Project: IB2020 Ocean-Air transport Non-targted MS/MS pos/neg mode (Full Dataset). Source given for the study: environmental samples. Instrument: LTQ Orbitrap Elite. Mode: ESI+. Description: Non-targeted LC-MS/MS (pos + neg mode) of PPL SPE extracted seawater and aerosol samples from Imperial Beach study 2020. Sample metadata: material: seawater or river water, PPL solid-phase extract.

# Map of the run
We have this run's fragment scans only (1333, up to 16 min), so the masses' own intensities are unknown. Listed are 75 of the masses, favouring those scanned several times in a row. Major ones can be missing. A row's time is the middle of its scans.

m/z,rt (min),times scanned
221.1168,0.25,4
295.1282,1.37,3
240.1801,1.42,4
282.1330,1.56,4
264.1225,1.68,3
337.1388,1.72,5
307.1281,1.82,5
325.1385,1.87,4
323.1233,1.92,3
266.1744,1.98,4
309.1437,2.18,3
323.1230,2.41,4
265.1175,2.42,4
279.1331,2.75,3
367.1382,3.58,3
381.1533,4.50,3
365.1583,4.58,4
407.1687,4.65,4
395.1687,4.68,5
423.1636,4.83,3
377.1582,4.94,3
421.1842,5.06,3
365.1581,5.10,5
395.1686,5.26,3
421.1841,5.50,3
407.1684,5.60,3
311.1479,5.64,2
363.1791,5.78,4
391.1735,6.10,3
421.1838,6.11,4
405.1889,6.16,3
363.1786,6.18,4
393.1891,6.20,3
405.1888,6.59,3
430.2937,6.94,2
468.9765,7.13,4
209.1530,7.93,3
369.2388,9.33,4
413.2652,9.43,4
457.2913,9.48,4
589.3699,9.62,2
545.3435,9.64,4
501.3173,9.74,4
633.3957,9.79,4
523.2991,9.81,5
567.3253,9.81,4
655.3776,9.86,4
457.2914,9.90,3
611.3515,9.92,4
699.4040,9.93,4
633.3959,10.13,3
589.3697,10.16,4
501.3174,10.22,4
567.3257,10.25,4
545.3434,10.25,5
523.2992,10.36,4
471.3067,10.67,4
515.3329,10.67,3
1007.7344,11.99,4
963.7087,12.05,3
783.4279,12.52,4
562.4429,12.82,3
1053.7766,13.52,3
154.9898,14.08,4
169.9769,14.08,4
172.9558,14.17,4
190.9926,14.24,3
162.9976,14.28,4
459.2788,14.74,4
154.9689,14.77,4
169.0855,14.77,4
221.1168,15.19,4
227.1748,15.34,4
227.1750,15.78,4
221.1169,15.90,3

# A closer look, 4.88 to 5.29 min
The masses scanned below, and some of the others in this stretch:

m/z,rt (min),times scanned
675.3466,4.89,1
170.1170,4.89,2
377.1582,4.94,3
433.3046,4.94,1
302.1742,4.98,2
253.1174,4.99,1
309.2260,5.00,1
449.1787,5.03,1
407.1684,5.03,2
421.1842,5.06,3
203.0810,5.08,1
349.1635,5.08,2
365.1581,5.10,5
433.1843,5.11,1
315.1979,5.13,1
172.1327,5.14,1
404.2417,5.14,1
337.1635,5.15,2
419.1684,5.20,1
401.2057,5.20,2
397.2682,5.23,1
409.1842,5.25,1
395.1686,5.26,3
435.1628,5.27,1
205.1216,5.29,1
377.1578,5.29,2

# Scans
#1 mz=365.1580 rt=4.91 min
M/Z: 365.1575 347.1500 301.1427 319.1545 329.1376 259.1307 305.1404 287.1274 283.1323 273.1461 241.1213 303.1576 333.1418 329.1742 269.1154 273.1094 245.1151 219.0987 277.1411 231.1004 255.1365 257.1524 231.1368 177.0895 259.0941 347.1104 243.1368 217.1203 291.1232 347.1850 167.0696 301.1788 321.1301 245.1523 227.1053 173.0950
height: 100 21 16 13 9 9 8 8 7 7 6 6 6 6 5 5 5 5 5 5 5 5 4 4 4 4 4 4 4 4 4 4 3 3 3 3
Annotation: Likely formula C19H24O7 ([M+H]+, ion C19H25O7+).

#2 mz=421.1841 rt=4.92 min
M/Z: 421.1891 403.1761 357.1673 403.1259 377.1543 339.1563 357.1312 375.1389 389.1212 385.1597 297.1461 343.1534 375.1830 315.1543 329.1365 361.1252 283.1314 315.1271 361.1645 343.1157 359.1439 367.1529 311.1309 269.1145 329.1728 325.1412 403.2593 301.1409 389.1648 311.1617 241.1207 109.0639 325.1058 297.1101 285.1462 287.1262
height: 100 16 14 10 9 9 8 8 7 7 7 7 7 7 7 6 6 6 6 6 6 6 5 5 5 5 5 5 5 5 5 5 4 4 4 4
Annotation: Losses from the precursor: CH2O2 + H2O to 357.1673, C6H12O6 to 241.1207. By mass alone: 109.0639 C7H9O+.

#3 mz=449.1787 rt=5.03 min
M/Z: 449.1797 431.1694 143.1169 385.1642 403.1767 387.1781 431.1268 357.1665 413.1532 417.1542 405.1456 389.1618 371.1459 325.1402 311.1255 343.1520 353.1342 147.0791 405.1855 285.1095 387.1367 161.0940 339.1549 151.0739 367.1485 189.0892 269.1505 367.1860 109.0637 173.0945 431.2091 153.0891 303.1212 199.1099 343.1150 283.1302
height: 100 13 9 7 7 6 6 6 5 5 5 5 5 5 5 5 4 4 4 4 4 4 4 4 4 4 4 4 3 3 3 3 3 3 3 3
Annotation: Tentative composition C23H29O9+.

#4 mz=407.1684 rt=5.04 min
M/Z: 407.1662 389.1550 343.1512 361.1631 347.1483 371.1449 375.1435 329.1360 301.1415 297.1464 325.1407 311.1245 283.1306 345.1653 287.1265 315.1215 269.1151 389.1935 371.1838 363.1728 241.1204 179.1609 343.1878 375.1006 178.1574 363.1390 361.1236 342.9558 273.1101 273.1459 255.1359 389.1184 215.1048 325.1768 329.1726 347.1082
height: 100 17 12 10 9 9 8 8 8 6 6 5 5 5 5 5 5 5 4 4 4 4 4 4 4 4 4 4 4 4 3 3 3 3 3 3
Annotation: Likely formula C21H26O8 ([M+H]+, ion C21H27O8+). Confidence 0.77.
Peak assignments: 407.1662 C21H27O8+ precursor; 361.1631 C20H25O6+; 343.1512 C20H23O5+; 329.1726 C20H25O4+; 329.1360 C19H21O5+; 325.1407 C20H21O4+; 315.1215 C18H19O5+; 301.1415 C18H21O4+; 297.1464 C19H21O3+; 287.1265 C17H19O4+; 283.1306 C18H19O3+; 273.1459 C17H21O3+; 273.1101 C16H17O4+; 269.1151 C17H17O3+; 255.1359 C17H19O2+; 241.1204 C16H17O2+; 215.1048 C14H15O2+

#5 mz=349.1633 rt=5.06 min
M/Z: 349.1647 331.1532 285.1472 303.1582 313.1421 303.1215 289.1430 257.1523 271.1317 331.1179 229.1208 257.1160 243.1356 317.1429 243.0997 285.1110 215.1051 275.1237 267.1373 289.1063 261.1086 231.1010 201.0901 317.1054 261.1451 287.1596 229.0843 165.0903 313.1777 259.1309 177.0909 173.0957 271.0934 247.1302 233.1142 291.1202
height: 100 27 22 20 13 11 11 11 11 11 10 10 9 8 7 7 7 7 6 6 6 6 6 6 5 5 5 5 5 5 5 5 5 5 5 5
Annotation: Losses from the precursor: 2 H2O to 313.1421, C2H6O to 303.1215, CH2O2 + H2O to 285.1472. By mass alone: 165.0903 C10H13O2+.

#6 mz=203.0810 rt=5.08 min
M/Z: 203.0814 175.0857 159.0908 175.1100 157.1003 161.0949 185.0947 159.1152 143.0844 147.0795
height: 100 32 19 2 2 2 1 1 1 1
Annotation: Ion formula C11H11N2O2+; adduct and structure open. Confidence 1.00.
Peak assignments: 203.0814 C11H11N2O2+ precursor; 175.0857 C10H11N2O+; 159.0908 C10H11N2+

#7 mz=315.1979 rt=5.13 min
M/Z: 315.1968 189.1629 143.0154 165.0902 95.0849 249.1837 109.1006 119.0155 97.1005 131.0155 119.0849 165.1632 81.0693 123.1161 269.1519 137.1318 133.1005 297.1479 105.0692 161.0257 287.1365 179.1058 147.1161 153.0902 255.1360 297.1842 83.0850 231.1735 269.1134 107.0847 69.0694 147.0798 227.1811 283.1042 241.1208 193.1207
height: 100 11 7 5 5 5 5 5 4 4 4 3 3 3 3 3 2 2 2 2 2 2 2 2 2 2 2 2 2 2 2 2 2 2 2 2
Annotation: Formula only (level 4): ion C17H31O3S+; adduct uncertain.
Peak assignments: 315.1968 C17H31O3S+ precursor; 249.1837 C16H25O2+; 231.1735 C16H23O+; 227.1811 C14H27S+; 193.1207 C12H17O2+; 189.1629 C14H21+; 179.1058 C11H15O2+; 165.1632 C12H21+; 165.0902 C10H13O2+; 161.0257 C6H9O3S+; 153.0902 C9H13O2+; 147.1161 C11H15+; 147.0798 C10H11O+; 143.0154 C6H7O2S+; 137.1318 C10H17+; 133.1005 C10H13+; 131.0155 C5H7O2S+; 123.1161 C9H15+; 119.0849 C9H11+; 119.0155 C4H7O2S+; 109.1006 C8H13+; 107.0847 C8H11+; 105.0692 C8H9+; 97.1005 C7H13+; 95.0849 C7H11+; 83.0850 C6H11+; 81.0693 C6H9+; 69.0694 C5H9+

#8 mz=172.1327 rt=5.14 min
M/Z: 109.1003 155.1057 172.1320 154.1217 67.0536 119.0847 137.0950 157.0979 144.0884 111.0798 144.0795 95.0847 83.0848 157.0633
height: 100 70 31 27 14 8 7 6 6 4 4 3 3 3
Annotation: Ion formula C9H18NO2+; adduct and structure open. Confidence 1.00. Class: Lactones.
Peak assignments: 172.1320 C9H18NO2+ precursor; 155.1057 C9H15O2+; 154.1217 C9H16NO+; 137.0950 C9H13O+; 119.0847 C9H11+; 109.1003 C8H13+; 67.0536 C5H7+

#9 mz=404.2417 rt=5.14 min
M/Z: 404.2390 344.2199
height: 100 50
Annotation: Ion formula C23H34NO5+; adduct and structure open. This scan alone may not settle the call. Confidence 0.97.
Peak assignments: 404.2390 C23H34NO5+ precursor; 344.2199 C21H30NO3+

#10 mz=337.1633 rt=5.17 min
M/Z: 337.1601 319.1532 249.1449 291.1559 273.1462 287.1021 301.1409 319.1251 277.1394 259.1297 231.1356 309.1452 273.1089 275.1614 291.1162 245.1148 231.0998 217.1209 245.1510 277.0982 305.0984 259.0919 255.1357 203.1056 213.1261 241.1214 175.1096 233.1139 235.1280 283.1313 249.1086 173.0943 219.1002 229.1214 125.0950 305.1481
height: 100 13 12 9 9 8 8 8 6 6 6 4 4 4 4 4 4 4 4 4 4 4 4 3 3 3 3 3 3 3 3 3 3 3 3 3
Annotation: Losses from the precursor: 2 H2O to 301.1409, CH2O2 to 291.1559, CH2O2 + H2O to 273.1462, C6H10O5 to 175.1096. By mass alone: 125.0950 C8H13O+.

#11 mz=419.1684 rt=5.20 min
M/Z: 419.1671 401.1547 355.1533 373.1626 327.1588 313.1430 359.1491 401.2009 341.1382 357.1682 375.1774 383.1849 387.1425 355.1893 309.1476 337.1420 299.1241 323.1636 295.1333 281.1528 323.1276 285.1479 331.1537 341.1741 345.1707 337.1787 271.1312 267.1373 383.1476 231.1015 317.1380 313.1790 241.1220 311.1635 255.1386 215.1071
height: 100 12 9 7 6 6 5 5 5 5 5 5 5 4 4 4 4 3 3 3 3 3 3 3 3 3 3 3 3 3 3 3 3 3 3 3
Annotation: Ion formula C22H27O8+; adduct and structure open. This scan alone may not settle the call.

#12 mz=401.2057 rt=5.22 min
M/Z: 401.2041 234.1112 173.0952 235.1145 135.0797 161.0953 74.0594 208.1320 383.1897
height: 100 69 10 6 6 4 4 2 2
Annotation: Likely formula C22H28N2O5 ([M+H]+, ion C22H29N2O5+). Confidence 0.87.
Possible structures for C22H28N2O5 [M+H]+ (probability): CC(Cc1ccc(OCC2CNC(=O)O2)cc1)NCC(O)COc1ccccc1 (in silico) 20%; something else 80%
Peak assignments: 401.2041 C22H29N2O5+ precursor; 234.1112 C13H16NO3+; 173.0952 C12H13O+; 161.0953 C11H13O+; 135.0797 C9H11O+; 74.0594 C3H8NO+

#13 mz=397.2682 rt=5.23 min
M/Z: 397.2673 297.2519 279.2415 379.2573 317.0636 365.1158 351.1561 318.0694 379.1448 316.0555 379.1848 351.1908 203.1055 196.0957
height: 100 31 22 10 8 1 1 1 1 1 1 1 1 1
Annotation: Tentative composition C21H37N2O5+. Confidence 0.57.
Peak assignments: 397.2673 C21H37N2O5+ precursor; 379.2573 C21H35N2O4+; 297.2519 C17H33N2O2+; 279.2415 C17H31N2O+

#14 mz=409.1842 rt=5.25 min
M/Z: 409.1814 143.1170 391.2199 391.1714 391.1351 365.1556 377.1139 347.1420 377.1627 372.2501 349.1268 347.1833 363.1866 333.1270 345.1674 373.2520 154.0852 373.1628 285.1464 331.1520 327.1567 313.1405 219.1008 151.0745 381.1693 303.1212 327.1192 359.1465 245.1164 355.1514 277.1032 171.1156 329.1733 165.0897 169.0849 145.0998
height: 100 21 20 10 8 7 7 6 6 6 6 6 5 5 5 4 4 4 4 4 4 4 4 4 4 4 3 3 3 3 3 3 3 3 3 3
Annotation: Tentative composition C21H29O8+.

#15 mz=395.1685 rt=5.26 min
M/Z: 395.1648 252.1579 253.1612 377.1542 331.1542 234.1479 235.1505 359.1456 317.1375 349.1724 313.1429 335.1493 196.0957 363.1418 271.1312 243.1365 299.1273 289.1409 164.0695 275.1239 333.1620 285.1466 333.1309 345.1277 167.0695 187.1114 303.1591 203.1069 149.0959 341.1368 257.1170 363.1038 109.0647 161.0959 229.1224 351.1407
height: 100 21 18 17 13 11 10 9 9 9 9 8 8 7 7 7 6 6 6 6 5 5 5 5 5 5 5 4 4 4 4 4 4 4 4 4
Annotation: Losses from the precursor: CH4O to 363.1418, 2 H2O to 359.1456, 3 H2O to 341.1368. By mass alone: 167.0695 C9H11O3+.

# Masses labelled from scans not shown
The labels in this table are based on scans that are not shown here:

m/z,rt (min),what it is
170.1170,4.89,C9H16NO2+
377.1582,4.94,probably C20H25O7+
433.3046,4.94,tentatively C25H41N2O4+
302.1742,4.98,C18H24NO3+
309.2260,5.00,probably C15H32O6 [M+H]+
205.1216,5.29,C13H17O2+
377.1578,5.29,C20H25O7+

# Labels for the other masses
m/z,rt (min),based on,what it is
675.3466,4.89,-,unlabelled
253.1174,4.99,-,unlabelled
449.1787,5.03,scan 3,tentatively C23H29O9+
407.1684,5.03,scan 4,probably C21H26O8 [M+H]+
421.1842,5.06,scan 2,unlabelled
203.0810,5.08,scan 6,C11H11N2O2+
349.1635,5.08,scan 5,unlabelled
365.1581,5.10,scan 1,probably C19H24O7 [M+H]+
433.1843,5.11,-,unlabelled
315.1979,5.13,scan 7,C17H31O3S+
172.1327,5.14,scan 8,C9H18NO2+
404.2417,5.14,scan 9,probably C23H34NO5+
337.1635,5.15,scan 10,unlabelled
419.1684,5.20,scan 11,probably C22H27O8+
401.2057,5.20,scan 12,probably C22H28N2O5 [M+H]+
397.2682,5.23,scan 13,tentatively C21H37N2O5+
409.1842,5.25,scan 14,tentatively C21H29O8+
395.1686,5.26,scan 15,unlabelled
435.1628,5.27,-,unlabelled